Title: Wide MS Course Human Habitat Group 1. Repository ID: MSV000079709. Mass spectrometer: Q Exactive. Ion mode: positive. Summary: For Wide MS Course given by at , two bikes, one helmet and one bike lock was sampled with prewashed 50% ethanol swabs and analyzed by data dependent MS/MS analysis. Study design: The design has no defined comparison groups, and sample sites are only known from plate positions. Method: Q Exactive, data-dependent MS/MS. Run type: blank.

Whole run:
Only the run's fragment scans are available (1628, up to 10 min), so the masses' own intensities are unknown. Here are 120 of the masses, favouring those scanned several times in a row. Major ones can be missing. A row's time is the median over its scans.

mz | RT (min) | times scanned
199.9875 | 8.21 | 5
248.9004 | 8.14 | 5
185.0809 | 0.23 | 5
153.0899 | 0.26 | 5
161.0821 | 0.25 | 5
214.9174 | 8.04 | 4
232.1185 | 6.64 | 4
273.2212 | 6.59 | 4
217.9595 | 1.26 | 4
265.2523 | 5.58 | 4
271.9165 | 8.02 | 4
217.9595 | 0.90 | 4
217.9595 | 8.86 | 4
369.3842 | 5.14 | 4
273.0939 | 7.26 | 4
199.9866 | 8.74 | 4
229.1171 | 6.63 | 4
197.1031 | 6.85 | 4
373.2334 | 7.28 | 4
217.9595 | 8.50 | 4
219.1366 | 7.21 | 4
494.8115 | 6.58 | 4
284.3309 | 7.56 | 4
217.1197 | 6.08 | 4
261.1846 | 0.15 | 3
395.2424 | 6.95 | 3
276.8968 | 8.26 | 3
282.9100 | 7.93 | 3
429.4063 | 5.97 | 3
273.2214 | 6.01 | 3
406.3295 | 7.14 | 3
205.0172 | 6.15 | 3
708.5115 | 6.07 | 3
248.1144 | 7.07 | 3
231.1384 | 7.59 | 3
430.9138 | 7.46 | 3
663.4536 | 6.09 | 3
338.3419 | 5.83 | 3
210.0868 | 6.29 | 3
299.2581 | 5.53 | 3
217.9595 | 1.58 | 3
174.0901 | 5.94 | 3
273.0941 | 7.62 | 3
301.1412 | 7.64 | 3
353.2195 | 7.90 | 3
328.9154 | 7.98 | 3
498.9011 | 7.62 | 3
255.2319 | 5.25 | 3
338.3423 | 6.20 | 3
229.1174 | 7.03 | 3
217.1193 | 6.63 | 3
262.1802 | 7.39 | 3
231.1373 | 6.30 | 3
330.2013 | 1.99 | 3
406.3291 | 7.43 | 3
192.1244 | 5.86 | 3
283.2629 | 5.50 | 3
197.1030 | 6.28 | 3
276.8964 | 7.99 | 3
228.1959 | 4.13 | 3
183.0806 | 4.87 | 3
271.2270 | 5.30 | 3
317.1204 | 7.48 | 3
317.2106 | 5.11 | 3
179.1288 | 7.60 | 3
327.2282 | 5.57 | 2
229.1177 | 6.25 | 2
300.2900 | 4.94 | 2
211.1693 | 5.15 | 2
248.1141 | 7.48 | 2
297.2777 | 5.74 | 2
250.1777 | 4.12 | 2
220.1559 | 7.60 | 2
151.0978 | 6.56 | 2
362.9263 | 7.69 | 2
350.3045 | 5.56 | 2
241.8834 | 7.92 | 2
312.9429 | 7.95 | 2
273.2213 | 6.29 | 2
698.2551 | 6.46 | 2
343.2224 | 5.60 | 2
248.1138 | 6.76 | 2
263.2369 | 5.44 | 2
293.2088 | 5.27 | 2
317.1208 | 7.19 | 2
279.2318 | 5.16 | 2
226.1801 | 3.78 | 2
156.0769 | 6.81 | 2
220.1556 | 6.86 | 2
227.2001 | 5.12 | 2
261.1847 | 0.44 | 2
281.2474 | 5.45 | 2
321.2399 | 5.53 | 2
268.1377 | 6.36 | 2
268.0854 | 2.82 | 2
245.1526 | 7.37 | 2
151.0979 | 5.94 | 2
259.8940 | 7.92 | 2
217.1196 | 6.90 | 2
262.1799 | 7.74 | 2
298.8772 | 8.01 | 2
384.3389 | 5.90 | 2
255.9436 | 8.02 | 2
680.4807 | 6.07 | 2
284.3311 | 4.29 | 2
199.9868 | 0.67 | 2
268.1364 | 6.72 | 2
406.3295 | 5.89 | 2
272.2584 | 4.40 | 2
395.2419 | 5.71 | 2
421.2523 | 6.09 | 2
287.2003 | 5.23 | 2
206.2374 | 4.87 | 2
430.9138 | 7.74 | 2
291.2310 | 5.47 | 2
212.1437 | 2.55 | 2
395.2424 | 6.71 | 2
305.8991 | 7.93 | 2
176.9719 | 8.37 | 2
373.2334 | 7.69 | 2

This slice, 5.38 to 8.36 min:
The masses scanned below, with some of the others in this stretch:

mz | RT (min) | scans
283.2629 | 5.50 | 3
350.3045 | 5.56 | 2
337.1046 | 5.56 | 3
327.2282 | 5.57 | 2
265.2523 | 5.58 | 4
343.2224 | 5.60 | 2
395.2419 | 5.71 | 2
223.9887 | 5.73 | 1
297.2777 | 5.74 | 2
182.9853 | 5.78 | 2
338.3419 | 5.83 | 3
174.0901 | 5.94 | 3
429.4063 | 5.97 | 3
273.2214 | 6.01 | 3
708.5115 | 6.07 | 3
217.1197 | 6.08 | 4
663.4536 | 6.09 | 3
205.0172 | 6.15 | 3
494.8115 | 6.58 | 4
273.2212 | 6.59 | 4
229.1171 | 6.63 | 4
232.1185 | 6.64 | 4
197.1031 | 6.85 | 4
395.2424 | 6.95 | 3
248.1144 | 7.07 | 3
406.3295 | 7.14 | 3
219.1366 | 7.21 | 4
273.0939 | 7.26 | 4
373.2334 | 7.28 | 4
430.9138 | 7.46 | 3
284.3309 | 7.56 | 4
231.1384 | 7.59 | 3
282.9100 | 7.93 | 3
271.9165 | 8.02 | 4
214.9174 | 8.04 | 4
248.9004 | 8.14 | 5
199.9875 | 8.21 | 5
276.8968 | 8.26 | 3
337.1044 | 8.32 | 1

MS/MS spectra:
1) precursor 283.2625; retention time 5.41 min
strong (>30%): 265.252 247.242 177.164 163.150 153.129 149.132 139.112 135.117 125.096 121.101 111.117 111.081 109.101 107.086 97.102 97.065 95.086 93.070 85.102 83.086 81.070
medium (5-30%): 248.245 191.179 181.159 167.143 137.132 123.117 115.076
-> Tentative: FA 18:1 (C18H34O2, [M+H]+).
Assigned peaks:
  m/z 95.086 C7H11+
  m/z 97.065 C6H9O+
  m/z 97.102 C7H13+
  m/z 107.086 C8H11+
  m/z 109.101 C8H13+
  m/z 111.081 C7H11O+
  m/z 111.117 C8H15+
  m/z 115.076 C6H11O2+
  m/z 121.101 C9H13+
  m/z 123.117 C9H15+
  m/z 125.096 C8H13O+
  m/z 135.117 C10H15+
  m/z 137.132 C10H17+
  m/z 139.112 C9H15O+
  m/z 149.132 C11H17+
  m/z 167.143 C11H19O+
  m/z 181.159 C12H21O+

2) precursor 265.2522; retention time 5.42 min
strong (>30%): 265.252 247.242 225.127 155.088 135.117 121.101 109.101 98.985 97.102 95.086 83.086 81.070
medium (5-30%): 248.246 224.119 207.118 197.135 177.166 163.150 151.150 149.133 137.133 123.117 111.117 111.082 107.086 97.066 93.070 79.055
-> Appears at about the same time as scan 1, and the two masses fit one molecule, C18H34O2, as [M+H]+ there and [M+H-H2O]+ here. That would make the ion C18H33O+.
Assigned peaks:
  m/z 79.055 C6H7+
  m/z 81.070 C6H9+
  m/z 83.086 C6H11+
  m/z 93.070 C7H9+
  m/z 95.086 C7H11+
  m/z 97.066 C6H9O+
  m/z 97.102 C7H13+
  m/z 107.086 C8H11+
  m/z 109.101 C8H13+
  m/z 111.117 C8H15+
  m/z 121.101 C9H13+
  m/z 123.117 C9H15+
  m/z 135.117 C10H15+
  m/z 137.133 C10H17+
  m/z 149.133 C11H17+
  m/z 265.252 C18H33O+ precursor

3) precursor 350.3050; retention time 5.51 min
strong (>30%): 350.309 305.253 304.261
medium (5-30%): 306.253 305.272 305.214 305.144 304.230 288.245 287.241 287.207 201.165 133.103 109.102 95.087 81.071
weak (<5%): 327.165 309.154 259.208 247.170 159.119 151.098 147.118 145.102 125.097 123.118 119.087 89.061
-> Likely formula C22H36O2 ([M+NH4]+, ion C22H40NO2+).

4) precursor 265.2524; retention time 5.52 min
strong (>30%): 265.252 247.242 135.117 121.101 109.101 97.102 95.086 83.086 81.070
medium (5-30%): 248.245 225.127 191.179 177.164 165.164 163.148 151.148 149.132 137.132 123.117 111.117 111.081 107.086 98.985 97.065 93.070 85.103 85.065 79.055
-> Appears at about the same time as scan 1, and the two masses fit one molecule, C18H34O2, as [M+H]+ there and [M+H-H2O]+ here. The ion is then C18H33O+.
Assigned peaks:
  m/z 79.055 C6H7+
  m/z 81.070 C6H9+
  m/z 83.086 C6H11+
  m/z 85.065 C5H9O+
  m/z 93.070 C7H9+
  m/z 95.086 C7H11+
  m/z 97.065 C6H9O+
  m/z 97.102 C7H13+
  m/z 107.086 C8H11+
  m/z 109.101 C8H13+
  m/z 111.081 C7H11O+
  m/z 111.117 C8H15+
  m/z 121.101 C9H13+
  m/z 123.117 C9H15+
  m/z 135.117 C10H15+
  m/z 137.132 C10H17+
  m/z 149.132 C11H17+
  m/z 151.148 C11H19+
  m/z 163.148 C12H19+
  m/z 165.164 C12H21+
  m/z 177.164 C13H21+
  m/z 265.252 C18H33O+ precursor

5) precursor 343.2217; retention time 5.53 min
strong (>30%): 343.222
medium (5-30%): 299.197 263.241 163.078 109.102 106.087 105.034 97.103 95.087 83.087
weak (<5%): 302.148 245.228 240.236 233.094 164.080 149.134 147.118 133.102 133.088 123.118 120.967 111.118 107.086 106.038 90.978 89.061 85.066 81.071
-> Low-mass fragments fit 149.134 C11H17+, 133.102 C10H13+, 109.102 C8H13+, 107.086 C8H11+, 106.087 C4H12NO2+, 89.061 C4H9O2+.

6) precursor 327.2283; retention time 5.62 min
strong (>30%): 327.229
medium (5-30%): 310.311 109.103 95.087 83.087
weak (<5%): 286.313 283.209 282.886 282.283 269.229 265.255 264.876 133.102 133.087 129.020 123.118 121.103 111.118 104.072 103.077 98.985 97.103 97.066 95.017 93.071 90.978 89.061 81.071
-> Best ion formula, uncertain: C17H31N2O4+. The call may need more than this one scan. (p = 0.67).
Assigned peaks:
  m/z 81.071 C6H9+
  m/z 83.087 C6H11+
  m/z 93.071 C7H9+
  m/z 97.066 C6H9O+
  m/z 97.103 C7H13+
  m/z 103.077 C5H11O2+
  m/z 104.072 C4H10NO2+
  m/z 109.103 C8H13+
  m/z 111.118 C8H15+
  m/z 121.103 C9H13+
  m/z 123.118 C9H15+
  m/z 129.020 C5H5O4+
  m/z 133.102 C10H13+
  m/z 327.229 C17H31N2O4+ precursor

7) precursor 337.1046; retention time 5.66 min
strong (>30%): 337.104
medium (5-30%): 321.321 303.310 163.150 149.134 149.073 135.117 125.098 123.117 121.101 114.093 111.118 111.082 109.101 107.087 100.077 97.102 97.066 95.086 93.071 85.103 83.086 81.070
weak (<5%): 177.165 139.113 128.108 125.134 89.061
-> [M+Na]+ of C18H18O5, probably Diethylene glycol dibenzoate, O=C(OCCOCCOC(=O)c1ccccc1)c1ccccc1. This ion alone may not settle the call. (p = 0.77).
Assigned peaks:
  m/z 81.070 C6H9+
  m/z 83.086 C6H11+
  m/z 93.071 C7H9+
  m/z 95.086 C7H11+
  m/z 97.066 C6H9O+
  m/z 97.102 C7H13+
  m/z 107.087 C8H11+
  m/z 109.101 C8H13+
  m/z 111.082 C7H11O+
  m/z 121.101 C9H13+
  m/z 135.117 C10H15+
  m/z 337.104 C18H18NaO5+ precursor

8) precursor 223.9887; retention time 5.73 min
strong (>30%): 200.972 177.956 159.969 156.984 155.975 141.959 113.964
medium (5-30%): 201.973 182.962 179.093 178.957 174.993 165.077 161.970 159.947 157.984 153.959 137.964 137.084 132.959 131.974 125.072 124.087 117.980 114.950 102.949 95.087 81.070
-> Likely inorganic or metal-containing ion. (p = 0.80)

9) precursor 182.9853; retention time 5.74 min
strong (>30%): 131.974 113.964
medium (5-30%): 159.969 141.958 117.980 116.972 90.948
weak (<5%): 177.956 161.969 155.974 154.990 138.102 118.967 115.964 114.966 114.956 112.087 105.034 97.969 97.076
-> Likely inorganic or metal-containing ion. (p = 0.80)

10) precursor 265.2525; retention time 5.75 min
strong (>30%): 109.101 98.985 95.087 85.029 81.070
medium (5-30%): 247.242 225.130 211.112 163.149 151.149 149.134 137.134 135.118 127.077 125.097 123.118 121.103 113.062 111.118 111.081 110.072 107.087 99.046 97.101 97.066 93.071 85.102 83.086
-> This mass peaks at the same time as that of scan 1, and together they fit one molecule, C18H34O2, as [M+H]+ there and [M+H-H2O]+ here. From this scan alone: Low-mass fragments fit 163.149 C12H19+, 151.149 C11H19+, 137.134 C10H17+, 111.081 C7H11O+, 109.101 C8H13+, 97.101 C7H13+, 83.086 C6H11+, 81.070 C6H9+.

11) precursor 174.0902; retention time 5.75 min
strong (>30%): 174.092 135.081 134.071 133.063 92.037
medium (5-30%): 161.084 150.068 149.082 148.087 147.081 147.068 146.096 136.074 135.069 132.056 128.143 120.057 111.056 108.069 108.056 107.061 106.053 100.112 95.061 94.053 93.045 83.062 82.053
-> Low-mass fragments fit 134.071 C7H8N3+, 132.056 C7H6N3+, 107.061 C6H7N2+, 100.112 C6H14N+.

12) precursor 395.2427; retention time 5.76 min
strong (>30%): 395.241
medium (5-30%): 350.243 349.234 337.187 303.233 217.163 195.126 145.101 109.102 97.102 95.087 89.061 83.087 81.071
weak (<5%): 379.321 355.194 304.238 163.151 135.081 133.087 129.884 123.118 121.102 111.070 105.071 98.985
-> Low-mass fragments fit 135.081 C9H11O+, 123.118 C9H15+, 121.102 C9H13+, 109.102 C8H13+, 105.071 C8H9+, 89.061 C4H9O2+, 83.087 C6H11+.

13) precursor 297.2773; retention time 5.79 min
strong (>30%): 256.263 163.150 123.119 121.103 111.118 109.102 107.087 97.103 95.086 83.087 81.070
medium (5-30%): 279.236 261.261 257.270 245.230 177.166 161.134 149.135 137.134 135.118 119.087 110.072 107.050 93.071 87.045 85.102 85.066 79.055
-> Best ion formula, uncertain: C19H37O2+. Possibly formed in the source. (p = 0.85).
Assigned peaks:
  m/z 79.055 C6H7+
  m/z 81.070 C6H9+
  m/z 83.087 C6H11+
  m/z 85.066 C5H9O+
  m/z 85.102 C6H13+
  m/z 87.045 C4H7O2+
  m/z 93.071 C7H9+
  m/z 95.086 C7H11+
  m/z 109.102 C8H13+
  m/z 111.118 C8H15+
  m/z 119.087 C9H11+
  m/z 135.118 C10H15+
  m/z 137.134 C10H17+

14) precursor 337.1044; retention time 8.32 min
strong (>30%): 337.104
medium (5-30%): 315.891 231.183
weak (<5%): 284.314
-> Ion formula C18H18NaO5+; adduct and structure open. This ion alone may not settle the call.

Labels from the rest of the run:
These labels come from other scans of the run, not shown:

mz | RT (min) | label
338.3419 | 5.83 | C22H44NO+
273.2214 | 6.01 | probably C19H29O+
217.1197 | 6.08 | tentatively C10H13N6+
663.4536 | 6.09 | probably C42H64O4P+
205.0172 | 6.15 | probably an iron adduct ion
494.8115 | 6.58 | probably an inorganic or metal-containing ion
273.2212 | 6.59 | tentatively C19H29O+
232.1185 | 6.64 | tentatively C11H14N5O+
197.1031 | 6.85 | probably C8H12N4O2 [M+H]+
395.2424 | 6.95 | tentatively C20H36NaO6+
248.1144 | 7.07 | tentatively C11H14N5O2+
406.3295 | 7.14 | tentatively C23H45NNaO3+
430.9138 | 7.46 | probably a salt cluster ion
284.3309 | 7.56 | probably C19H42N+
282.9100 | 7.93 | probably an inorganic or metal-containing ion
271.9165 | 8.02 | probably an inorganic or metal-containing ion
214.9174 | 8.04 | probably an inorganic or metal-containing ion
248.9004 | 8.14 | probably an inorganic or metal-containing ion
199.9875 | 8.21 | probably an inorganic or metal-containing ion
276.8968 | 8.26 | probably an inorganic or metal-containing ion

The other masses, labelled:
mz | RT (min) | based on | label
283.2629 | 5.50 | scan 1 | tentatively FA 18:1 or an isomer, C18H34O2 [M+H]+
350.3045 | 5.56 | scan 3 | probably C22H36O2 [M+NH4]+
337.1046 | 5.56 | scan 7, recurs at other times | likely Diethylene glycol dibenzoate, C18H18O5 [M+Na]+, usually a lab contaminant (perhaps background, or a peak's tail)
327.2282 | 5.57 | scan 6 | tentatively C17H31N2O4+
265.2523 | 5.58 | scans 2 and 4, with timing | probably [M+H-H2O]+ of the molecule that gives 283.2629 (tentatively FA 18:1 or an isomer)
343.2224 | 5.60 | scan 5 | unlabelled
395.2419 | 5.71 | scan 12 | unlabelled
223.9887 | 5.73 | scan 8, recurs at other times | probably an inorganic or metal-containing ion (perhaps background, or a peak's tail)
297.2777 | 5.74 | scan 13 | tentatively C19H37O2+
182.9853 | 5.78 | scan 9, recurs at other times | probably an inorganic or metal-containing ion (perhaps background, or a peak's tail)
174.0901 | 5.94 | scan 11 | unlabelled
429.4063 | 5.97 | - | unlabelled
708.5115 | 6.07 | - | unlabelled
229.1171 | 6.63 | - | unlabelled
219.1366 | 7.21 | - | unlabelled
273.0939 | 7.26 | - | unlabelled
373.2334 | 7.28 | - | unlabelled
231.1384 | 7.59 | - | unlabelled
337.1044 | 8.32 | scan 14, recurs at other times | probably C18H18NaO5+ (perhaps background, or a peak's tail)

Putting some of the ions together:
- At 5.50 min, 2 masses probably come from one molecule, tentatively FA 18:1 or an isomer (C18H34O2): 283.2629 [M+H]+ and 265.2523 [M+H-H2O]+.